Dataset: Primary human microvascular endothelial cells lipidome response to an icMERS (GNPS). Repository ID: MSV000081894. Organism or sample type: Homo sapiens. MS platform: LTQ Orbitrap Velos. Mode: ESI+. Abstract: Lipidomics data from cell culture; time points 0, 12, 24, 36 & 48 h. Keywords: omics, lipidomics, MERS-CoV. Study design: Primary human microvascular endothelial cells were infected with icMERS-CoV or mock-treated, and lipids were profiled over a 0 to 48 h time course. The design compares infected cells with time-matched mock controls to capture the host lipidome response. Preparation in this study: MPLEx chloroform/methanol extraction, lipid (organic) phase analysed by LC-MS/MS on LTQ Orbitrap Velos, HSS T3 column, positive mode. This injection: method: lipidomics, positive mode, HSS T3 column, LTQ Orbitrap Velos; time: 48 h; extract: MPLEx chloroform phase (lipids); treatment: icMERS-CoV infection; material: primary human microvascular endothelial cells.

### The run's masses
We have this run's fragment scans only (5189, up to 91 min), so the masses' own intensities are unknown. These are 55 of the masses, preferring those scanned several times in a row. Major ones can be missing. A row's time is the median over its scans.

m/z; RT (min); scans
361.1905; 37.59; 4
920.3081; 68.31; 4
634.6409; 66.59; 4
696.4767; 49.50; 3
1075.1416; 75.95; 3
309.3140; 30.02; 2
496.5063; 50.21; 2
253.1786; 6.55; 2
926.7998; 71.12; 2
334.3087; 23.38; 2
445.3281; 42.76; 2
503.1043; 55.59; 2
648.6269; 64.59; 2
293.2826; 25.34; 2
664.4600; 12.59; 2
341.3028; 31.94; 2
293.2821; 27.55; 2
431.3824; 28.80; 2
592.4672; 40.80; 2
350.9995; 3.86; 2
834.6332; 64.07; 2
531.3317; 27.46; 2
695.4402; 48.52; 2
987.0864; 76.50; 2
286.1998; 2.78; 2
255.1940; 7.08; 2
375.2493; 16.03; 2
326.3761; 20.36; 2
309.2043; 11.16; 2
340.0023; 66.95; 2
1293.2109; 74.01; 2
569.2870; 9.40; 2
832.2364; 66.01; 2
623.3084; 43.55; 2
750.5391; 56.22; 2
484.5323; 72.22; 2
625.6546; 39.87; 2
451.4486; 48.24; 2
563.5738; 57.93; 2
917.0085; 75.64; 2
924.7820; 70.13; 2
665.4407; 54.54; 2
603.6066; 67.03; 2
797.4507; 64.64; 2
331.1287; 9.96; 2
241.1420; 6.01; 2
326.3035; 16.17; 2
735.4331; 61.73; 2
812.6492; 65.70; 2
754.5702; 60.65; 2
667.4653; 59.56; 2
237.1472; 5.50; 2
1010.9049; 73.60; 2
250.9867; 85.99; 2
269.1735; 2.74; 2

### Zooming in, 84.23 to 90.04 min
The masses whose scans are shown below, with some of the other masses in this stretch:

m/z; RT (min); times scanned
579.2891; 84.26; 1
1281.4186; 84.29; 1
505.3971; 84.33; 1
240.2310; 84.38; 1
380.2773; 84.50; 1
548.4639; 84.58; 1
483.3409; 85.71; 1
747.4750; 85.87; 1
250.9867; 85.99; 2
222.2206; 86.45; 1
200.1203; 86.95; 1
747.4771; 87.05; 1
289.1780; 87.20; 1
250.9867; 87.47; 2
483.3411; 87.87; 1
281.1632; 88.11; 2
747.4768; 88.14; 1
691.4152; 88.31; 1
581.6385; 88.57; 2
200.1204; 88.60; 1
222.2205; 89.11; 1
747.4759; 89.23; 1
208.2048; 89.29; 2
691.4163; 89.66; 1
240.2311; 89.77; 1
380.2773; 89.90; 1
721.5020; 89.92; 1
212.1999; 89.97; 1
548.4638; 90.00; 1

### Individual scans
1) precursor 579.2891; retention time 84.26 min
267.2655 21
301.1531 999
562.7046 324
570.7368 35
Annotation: Best ion formula, uncertain: C32H44NaO8+. This scan alone may not settle the call. Much of the strong signal is not assigned to this ion.

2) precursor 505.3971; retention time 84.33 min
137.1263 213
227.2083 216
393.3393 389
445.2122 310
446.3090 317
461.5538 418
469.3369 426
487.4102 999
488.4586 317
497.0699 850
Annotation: Best ion formula, uncertain: C30H53N2O4+. This scan alone may not settle the call. Much of the strong signal is not assigned to this ion.

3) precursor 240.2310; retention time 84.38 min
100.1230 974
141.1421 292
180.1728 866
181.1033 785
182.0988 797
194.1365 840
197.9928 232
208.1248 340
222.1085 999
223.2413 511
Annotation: Best ion formula, uncertain: C15H30NO+. This scan alone may not settle the call. Much of the strong signal is not assigned to this ion.

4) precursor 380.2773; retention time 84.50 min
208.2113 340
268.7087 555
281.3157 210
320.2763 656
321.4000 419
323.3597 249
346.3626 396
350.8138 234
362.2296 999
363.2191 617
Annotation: Best ion formula, uncertain: C22H38NO4+. Much of the strong signal is not assigned to this ion.

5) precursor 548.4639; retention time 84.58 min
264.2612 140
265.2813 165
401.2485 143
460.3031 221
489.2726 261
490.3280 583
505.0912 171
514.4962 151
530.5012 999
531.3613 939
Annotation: Composition C34H62NO4+; not identified further. This scan alone may not settle the call. Much of the strong signal is not assigned to this ion.

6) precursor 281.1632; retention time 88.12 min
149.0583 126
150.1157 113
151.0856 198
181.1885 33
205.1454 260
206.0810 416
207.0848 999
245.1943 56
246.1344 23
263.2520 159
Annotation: Best ion formula, uncertain: C18H21N2O+. Much of the strong signal is not assigned to this ion.

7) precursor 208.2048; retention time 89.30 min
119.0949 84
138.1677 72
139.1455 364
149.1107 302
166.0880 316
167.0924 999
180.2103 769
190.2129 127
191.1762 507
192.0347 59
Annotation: Best ion formula, uncertain: C14H26N+.

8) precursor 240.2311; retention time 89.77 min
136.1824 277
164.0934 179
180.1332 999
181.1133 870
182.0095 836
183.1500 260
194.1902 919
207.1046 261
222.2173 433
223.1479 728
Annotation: Best ion formula, uncertain: C15H30NO+.

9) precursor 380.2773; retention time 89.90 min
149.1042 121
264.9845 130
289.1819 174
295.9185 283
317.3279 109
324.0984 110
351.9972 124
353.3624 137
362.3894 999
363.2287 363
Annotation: Best ion formula, uncertain: C22H38NO4+.

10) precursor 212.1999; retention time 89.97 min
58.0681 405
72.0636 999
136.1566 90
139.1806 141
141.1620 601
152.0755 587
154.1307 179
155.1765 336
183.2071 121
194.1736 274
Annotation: Best ion formula, uncertain: C13H26NO+. This scan alone may not settle the call. Much of the strong signal is not assigned to this ion.

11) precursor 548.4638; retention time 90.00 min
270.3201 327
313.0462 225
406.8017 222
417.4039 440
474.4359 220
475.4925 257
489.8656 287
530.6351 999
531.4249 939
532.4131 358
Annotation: Best ion formula, uncertain: C34H62NO4+. This scan alone may not settle the call.

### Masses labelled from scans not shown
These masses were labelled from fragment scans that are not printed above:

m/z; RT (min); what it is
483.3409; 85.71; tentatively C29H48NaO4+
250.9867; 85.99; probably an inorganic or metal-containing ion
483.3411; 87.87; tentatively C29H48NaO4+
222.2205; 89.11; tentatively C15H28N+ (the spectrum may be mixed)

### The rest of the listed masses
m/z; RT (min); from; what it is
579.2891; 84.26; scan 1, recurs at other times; tentatively C32H44NaO8+ (the spectrum may be mixed) (perhaps background, or a peak's tail)
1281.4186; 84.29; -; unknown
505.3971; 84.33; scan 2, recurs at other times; tentatively C30H53N2O4+ (the spectrum may be mixed) (perhaps background, or a peak's tail)
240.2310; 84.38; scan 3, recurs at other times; tentatively C15H30NO+ (the spectrum may be mixed) (perhaps background, or a peak's tail)
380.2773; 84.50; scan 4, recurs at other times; tentatively C22H38NO4+ (the spectrum may be mixed) (perhaps background, or a peak's tail)
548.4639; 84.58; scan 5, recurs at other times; probably C34H62NO4+ (the spectrum may be mixed) (perhaps background, or a peak's tail)
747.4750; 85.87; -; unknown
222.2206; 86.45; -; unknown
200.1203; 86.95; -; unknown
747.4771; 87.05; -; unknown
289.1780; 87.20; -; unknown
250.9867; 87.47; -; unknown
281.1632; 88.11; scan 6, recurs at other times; tentatively C18H21N2O+ (the spectrum may be mixed) (perhaps background, or a peak's tail)
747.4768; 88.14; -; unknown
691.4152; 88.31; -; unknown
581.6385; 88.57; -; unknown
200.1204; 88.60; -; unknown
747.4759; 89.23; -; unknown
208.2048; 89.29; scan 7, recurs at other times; tentatively C14H26N+ (perhaps background, or a peak's tail)
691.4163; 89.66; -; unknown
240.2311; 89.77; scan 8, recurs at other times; tentatively C15H30NO+ (perhaps background, or a peak's tail)
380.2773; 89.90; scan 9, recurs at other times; tentatively C22H38NO4+ (perhaps background, or a peak's tail)
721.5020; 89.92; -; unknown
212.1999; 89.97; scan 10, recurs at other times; tentatively C13H26NO+ (the spectrum may be mixed) (perhaps background, or a peak's tail)
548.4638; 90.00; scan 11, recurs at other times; tentatively C34H62NO4+ (perhaps background, or a peak's tail)